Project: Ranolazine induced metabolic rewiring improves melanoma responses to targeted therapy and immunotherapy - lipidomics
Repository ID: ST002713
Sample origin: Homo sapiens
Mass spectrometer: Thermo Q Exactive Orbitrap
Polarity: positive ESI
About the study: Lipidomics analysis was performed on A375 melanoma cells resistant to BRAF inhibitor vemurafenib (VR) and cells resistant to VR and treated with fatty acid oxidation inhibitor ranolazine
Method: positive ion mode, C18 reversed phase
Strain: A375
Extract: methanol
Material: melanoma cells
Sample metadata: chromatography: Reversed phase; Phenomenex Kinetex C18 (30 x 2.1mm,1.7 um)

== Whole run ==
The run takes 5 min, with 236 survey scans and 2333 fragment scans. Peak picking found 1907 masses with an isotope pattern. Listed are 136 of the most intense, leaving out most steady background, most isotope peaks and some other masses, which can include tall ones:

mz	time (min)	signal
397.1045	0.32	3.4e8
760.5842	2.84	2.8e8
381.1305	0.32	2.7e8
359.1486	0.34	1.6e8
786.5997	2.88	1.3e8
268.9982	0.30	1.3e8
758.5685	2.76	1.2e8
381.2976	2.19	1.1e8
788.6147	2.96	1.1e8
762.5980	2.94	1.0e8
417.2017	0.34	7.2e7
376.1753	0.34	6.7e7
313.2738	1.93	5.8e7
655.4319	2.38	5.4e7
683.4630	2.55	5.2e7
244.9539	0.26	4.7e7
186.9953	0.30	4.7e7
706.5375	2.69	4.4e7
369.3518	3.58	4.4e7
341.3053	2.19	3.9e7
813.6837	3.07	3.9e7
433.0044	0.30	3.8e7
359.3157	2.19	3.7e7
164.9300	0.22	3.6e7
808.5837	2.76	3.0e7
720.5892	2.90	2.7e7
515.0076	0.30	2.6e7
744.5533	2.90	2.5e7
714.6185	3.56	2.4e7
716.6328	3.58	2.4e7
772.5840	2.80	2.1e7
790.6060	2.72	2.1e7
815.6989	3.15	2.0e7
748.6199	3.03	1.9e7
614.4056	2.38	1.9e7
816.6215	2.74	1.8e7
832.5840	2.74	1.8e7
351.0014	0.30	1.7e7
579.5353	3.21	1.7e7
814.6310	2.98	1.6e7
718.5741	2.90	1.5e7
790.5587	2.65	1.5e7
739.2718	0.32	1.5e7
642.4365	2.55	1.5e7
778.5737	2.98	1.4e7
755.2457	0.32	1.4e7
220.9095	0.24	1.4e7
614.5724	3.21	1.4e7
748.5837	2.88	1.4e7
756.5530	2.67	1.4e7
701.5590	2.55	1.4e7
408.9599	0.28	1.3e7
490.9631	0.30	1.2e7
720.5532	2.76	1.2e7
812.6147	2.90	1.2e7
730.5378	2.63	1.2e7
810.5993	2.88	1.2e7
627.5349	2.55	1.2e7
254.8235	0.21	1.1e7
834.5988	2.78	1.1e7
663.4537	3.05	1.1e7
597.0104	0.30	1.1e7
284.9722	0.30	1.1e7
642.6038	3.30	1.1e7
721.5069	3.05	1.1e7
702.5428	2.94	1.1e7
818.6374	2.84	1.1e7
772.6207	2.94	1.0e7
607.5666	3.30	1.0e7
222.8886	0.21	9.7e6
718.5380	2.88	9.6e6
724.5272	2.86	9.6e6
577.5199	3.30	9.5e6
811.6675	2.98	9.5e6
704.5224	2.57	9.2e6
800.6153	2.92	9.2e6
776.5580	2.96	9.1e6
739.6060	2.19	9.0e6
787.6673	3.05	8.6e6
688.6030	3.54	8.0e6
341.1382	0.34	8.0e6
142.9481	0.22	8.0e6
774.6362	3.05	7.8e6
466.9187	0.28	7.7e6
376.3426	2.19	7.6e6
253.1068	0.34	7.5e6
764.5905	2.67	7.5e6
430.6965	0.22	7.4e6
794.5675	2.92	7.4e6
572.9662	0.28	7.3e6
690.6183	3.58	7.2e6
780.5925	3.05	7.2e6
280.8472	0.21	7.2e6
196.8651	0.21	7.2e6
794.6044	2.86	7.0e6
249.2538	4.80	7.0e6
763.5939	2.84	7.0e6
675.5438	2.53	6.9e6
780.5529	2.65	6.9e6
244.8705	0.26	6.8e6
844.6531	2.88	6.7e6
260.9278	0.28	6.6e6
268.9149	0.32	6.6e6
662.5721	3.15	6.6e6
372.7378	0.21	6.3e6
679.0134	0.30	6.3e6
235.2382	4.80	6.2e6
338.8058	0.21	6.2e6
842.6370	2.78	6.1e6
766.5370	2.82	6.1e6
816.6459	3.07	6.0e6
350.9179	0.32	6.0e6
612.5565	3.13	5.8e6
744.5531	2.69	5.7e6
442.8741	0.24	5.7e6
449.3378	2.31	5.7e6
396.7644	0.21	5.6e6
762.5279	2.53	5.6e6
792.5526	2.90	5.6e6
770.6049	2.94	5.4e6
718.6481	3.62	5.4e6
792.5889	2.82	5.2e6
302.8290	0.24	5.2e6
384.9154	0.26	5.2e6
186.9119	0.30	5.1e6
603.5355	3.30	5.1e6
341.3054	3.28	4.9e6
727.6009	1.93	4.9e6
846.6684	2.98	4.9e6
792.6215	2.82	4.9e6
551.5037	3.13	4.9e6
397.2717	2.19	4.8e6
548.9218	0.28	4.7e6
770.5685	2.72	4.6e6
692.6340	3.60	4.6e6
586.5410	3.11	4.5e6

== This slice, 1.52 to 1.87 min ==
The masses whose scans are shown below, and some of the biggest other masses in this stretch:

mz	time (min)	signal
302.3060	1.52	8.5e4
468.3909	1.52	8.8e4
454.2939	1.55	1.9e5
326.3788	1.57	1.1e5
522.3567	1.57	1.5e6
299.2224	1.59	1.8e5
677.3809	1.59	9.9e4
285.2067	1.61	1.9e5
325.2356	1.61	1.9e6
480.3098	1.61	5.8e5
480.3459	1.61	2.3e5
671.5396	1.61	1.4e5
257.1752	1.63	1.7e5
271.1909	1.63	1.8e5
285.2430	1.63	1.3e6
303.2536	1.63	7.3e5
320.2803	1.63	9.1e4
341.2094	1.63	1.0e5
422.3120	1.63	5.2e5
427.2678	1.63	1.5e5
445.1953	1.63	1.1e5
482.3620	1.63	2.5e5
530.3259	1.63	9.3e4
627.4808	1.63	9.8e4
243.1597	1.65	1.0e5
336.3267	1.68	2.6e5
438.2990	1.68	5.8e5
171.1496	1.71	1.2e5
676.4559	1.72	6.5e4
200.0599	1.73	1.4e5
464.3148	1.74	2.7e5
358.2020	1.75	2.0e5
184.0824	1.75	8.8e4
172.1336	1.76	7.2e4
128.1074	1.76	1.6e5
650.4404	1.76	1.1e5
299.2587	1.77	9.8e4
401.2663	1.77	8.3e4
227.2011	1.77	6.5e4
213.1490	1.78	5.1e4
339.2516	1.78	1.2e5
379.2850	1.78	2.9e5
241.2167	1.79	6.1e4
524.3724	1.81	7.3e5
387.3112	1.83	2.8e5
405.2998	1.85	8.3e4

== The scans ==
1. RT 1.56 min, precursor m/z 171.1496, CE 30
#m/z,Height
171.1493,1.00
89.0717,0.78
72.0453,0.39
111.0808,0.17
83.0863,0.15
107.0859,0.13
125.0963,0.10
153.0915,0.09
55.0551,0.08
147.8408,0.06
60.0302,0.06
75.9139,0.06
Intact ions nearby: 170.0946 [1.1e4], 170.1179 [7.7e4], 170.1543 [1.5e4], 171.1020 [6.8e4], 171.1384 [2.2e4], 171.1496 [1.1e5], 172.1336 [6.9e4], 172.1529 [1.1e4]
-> Tentatively 3-Cyclohexyl-1,1-dimethylurea, CN(C)C(=O)NC1CCCCC1 (C9H18N2O, [M+H]+). (p = 0.64) The spectrum may be mixed.
Peaks: 171.1493 = C9H19N2O+ (precursor) | 125.0963 = C8H13O+ (loss of CH6N2) | 111.0808 = C7H11O+ (loss of C2H8N2) | 107.0859 = C8H11+ | 89.0717 = C3H9N2O+ (loss of C6H10) | 83.0863 = C6H11+ (loss of C3H8N2O) | 72.0453 = C3H6NO+ (loss of C6H13N) | 55.0551 = C4H7+
Ranked candidates for C9H18N2O [M+H]+: 3-Cyclohexyl-1,1-dimethylurea, CN(C)C(=O)NC1CCCCC1 0.64 | not listed 0.36

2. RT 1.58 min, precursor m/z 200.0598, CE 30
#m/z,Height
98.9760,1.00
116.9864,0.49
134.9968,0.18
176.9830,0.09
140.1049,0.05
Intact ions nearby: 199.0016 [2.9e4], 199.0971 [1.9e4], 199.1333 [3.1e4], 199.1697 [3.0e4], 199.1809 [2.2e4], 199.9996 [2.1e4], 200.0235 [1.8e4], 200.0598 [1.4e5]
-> Likely calcium adduct ion: CaC7H14NO3+. (p = 0.78)

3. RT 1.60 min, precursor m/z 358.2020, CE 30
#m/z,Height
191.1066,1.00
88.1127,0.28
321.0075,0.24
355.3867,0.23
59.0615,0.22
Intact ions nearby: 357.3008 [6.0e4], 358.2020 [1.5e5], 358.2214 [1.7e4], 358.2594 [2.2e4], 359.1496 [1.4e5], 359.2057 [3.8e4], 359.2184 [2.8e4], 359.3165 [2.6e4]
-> Tentative composition C21H28NO4+.

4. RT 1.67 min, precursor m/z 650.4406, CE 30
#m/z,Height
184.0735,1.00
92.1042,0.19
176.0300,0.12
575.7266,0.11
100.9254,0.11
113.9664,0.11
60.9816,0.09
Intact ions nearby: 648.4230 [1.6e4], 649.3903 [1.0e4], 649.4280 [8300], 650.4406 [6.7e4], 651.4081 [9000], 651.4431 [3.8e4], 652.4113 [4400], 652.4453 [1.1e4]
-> Likely the lipid PC 25:1;O (C33H64NO9P, [M+H]+). (p = 0.72).
Peaks: 184.0735 = C5H15NO4P+

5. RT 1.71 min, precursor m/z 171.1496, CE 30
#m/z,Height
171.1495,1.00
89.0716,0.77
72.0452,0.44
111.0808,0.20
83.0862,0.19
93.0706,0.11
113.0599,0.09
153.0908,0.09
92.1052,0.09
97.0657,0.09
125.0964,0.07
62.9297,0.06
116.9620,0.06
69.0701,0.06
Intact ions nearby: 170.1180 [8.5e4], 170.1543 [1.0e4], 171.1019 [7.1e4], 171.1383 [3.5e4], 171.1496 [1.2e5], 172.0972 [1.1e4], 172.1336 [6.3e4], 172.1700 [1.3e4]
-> Tentatively 3-Cyclohexyl-1,1-dimethylurea, CN(C)C(=O)NC1CCCCC1 (C9H18N2O, [M+H]+). (p = 0.63) The spectrum may be mixed.
Peaks: 171.1495 = C9H19N2O+ (precursor) | 125.0964 = C8H13O+ (loss of CH6N2) | 111.0808 = C7H11O+ (loss of C2H8N2) | 97.0657 = C6H9O+ (loss of C3H10N2) | 93.0706 = C7H9+ | 89.0716 = C3H9N2O+ (loss of C6H10) | 83.0862 = C6H11+ (loss of C3H8N2O) | 72.0452 = C3H6NO+ (loss of C6H13N) | 69.0701 = C5H9+
Ranked candidates for C9H18N2O [M+H]+: 3-Cyclohexyl-1,1-dimethylurea, CN(C)C(=O)NC1CCCCC1 0.63 | not listed 0.37

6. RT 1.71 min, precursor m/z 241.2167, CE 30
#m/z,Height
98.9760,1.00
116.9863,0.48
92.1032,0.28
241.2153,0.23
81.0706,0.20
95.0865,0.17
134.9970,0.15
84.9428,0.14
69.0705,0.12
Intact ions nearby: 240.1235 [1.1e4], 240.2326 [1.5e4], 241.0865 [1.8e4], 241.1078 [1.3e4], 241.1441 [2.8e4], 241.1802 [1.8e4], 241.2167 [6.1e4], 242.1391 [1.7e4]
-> Small ions: 95.0865 C7H11+, 81.0706 C6H9+, 69.0705 C5H9+. The spectrum may be mixed.

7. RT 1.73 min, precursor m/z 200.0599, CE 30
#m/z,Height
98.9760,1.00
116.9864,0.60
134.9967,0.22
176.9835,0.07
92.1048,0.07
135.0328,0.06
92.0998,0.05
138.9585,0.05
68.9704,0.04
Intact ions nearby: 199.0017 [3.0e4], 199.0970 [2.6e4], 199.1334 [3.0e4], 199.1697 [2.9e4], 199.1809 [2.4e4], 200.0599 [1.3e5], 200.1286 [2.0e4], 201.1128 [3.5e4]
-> Likely calcium adduct ion: CaC7H14NO3+. (p = 0.78)

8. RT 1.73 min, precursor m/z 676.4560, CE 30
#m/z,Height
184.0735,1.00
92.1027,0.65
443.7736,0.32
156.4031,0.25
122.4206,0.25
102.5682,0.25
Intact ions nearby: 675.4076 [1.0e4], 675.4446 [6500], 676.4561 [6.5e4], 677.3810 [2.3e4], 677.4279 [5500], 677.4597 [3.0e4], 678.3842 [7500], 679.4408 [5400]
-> Tentative composition C35H67NO9P+. Much of the strong signal is not assigned to this ion.

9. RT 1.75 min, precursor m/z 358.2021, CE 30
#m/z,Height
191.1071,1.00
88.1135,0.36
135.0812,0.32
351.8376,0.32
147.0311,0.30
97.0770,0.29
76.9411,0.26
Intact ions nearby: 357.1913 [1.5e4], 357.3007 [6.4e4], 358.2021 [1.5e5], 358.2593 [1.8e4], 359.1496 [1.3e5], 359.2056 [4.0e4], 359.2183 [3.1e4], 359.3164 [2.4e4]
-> Tentative composition C21H28NO4+. (p = 0.82).
Peaks: 191.1071 = C12H15O2+ | 135.0812 = C9H11O+

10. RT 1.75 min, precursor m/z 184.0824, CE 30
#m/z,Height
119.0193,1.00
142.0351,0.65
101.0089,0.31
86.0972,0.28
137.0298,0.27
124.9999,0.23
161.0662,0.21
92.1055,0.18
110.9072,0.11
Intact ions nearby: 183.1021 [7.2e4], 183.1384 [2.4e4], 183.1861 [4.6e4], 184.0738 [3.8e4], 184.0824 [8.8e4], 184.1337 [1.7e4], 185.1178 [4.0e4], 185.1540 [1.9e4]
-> Neutral losses: C3H6 to 142.0351. The spectrum may be mixed.

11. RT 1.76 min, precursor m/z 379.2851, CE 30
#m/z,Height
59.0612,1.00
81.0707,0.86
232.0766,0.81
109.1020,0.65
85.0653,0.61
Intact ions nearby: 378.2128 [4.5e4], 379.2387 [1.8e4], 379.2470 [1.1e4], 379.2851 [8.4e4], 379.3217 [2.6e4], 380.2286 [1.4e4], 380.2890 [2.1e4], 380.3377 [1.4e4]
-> Tentative composition C23H39O4+. This scan alone may not settle the call. (p = 0.73).
Peaks: 109.1020 = C8H13+ | 85.0653 = C5H9O+ | 81.0707 = C6H9+

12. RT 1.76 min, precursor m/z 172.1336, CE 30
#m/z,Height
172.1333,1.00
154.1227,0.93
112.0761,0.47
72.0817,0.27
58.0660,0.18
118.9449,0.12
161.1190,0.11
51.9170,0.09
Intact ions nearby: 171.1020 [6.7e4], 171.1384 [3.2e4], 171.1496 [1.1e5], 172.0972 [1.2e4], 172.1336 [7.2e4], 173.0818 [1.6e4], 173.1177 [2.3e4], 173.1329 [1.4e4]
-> Composition C9H18NO2+; not identified further. (p = 0.99).
Peaks: 172.1333 = C9H18NO2+ (precursor) | 154.1227 = C9H16NO+ (loss of H2O) | 112.0761 = C6H10NO+ (loss of C3H8O) | 72.0817 = C4H10N+ | 58.0660 = C3H8N+

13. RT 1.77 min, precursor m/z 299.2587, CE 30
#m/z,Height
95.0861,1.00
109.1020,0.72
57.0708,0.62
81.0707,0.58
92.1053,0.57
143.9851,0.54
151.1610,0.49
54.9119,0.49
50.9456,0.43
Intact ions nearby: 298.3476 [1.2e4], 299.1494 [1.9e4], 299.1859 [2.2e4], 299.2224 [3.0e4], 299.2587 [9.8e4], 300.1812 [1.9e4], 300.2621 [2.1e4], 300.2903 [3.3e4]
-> Composition C18H35O3+; not identified further. (p = 0.98).
Peaks: 109.1020 = C8H13+ | 95.0861 = C7H11+ | 81.0707 = C6H9+ | 57.0708 = C4H9+
Ranked candidates for C18H34O3 [M+H]+: methyl 2-tetradecyloxirane-2-carboxylate, CCCCCCCCCCCCCCC1(C(=O)OC)CO1 0.42 | 5-Ketostearic acid, CCCCCCCCCCCCCC(=O)CCCC(=O)O 0.03 | not listed 0.55

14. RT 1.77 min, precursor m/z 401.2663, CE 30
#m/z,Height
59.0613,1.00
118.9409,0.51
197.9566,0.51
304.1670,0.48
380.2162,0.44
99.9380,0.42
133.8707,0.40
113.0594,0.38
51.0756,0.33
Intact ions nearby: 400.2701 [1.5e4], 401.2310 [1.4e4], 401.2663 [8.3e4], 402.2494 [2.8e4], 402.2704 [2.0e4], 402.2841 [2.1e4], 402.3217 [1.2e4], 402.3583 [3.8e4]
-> Tentative composition C23H38NaO4+. Another ion of the same compound would help confirm this. Much of the strong signal is not assigned to this ion.

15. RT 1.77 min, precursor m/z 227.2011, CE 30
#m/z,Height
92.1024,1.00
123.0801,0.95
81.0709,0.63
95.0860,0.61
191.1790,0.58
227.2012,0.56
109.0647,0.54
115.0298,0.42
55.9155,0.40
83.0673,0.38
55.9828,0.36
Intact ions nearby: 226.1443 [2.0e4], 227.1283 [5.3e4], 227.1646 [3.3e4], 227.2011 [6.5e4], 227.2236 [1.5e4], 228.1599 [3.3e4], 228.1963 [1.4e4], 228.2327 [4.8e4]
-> Composition C14H27O2+; not identified further. This scan alone may not settle the call. The spectrum may be mixed.

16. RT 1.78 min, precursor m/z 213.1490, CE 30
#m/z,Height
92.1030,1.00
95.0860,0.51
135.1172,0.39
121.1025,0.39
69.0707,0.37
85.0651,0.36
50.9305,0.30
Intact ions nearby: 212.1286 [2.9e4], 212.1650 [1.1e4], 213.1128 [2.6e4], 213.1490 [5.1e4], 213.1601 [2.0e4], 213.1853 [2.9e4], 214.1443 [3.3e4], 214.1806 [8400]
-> Tentative composition C12H21O3+. This scan alone may not settle the call. (p = 0.82) The spectrum may be mixed.
Peaks: 135.1172 = C10H15+ (loss of C2H6O3) | 121.1025 = C9H13+ (loss of C3H8O3) | 95.0860 = C7H11+ | 85.0651 = C5H9O+ | 69.0707 = C5H9+

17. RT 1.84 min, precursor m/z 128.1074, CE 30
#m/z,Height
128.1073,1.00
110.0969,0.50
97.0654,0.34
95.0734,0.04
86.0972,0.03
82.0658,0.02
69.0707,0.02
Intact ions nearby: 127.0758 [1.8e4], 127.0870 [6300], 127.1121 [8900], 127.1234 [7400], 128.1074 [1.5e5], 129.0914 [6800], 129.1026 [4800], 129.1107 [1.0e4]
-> Likely formula C7H13NO ([M+H]+, ion C7H14NO+). (p = 0.91).
Peaks: 128.1073 = C7H14NO+ (precursor) | 110.0969 = C7H12N+ (loss of H2O) | 97.0654 = C6H9O+ (loss of CH5N) | 86.0972 = C5H12N+ (loss of C2H2O) | 82.0658 = C5H8N+ (loss of C2H6O) | 69.0707 = C5H9+ (loss of C2H5NO)
Ranked candidates for C7H13NO [M+H]+: 5-methyliminohexan-2-one, CN=C(C)CCC(C)=O 0.21 | not listed 0.79

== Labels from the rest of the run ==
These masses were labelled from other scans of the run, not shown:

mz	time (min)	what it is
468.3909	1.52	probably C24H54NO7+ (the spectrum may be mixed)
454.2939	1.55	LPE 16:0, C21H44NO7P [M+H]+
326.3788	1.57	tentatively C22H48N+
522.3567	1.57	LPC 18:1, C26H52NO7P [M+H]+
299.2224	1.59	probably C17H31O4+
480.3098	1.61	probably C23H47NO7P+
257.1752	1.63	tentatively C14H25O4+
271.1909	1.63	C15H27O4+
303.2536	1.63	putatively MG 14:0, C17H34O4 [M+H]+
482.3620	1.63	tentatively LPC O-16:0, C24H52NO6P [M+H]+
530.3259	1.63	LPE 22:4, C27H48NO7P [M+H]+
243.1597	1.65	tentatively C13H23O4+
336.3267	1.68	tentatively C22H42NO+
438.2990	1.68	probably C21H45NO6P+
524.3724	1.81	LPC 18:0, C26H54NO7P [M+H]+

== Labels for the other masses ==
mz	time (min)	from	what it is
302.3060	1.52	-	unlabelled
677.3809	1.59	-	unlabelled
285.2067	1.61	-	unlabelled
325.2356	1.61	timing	probably [M+Na]+ of the molecule that gives 303.2536 (putatively MG 14:0)
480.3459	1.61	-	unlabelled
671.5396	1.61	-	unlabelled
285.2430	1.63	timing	probably [M+H-H2O]+ of the molecule that gives 303.2536 (putatively MG 14:0)
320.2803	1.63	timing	probably [M+NH4]+ of the molecule that gives 303.2536 (putatively MG 14:0)
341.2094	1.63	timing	probably [M+K]+ of the molecule that gives 303.2536 (putatively MG 14:0)
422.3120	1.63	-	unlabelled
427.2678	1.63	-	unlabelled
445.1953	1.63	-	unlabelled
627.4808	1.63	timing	probably [2M+Na]+ of the molecule that gives 303.2536 (putatively MG 14:0)
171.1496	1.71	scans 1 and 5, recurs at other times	tentatively 3-Cyclohexyl-1,1-dimethylurea, C9H18N2O [M+H]+ (the spectrum may be mixed) (perhaps background, or a peak's tail)
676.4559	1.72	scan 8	tentatively C35H67NO9P+ (the spectrum may be mixed)
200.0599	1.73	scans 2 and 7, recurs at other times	probably a calcium adduct ion (perhaps background, or a peak's tail)
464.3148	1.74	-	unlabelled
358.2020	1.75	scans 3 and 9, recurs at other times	tentatively C21H28NO4+ (perhaps background, or a peak's tail)
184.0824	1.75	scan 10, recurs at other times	unlabelled (perhaps background, or a peak's tail)
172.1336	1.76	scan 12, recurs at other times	C9H18NO2+ (perhaps background, or a peak's tail)
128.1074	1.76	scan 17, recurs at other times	probably C7H13NO [M+H]+ (perhaps background, or a peak's tail)
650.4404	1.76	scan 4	likely PC 25:1;O, C33H64NO9P [M+H]+
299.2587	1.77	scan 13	C18H35O3+
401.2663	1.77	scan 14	tentatively C23H38NaO4+ (the spectrum may be mixed)
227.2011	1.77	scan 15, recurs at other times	probably C14H27O2+ (the spectrum may be mixed) (perhaps background, or a peak's tail)
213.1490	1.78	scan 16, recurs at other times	tentatively C12H21O3+ (the spectrum may be mixed) (perhaps background, or a peak's tail)
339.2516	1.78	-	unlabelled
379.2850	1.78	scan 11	tentatively C23H39O4+
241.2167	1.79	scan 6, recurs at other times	unlabelled (perhaps background, or a peak's tail)
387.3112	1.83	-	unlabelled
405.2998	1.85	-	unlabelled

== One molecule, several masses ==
- At 1.63 min, 6 masses probably come from one molecule, putatively MG 14:0 (C17H34O4): 303.2536 [M+H]+, 325.2356 [M+Na]+, 320.2803 [M+NH4]+, 341.2094 [M+K]+, 285.2430 [M+H-H2O]+ and 627.4808 [2M+Na]+.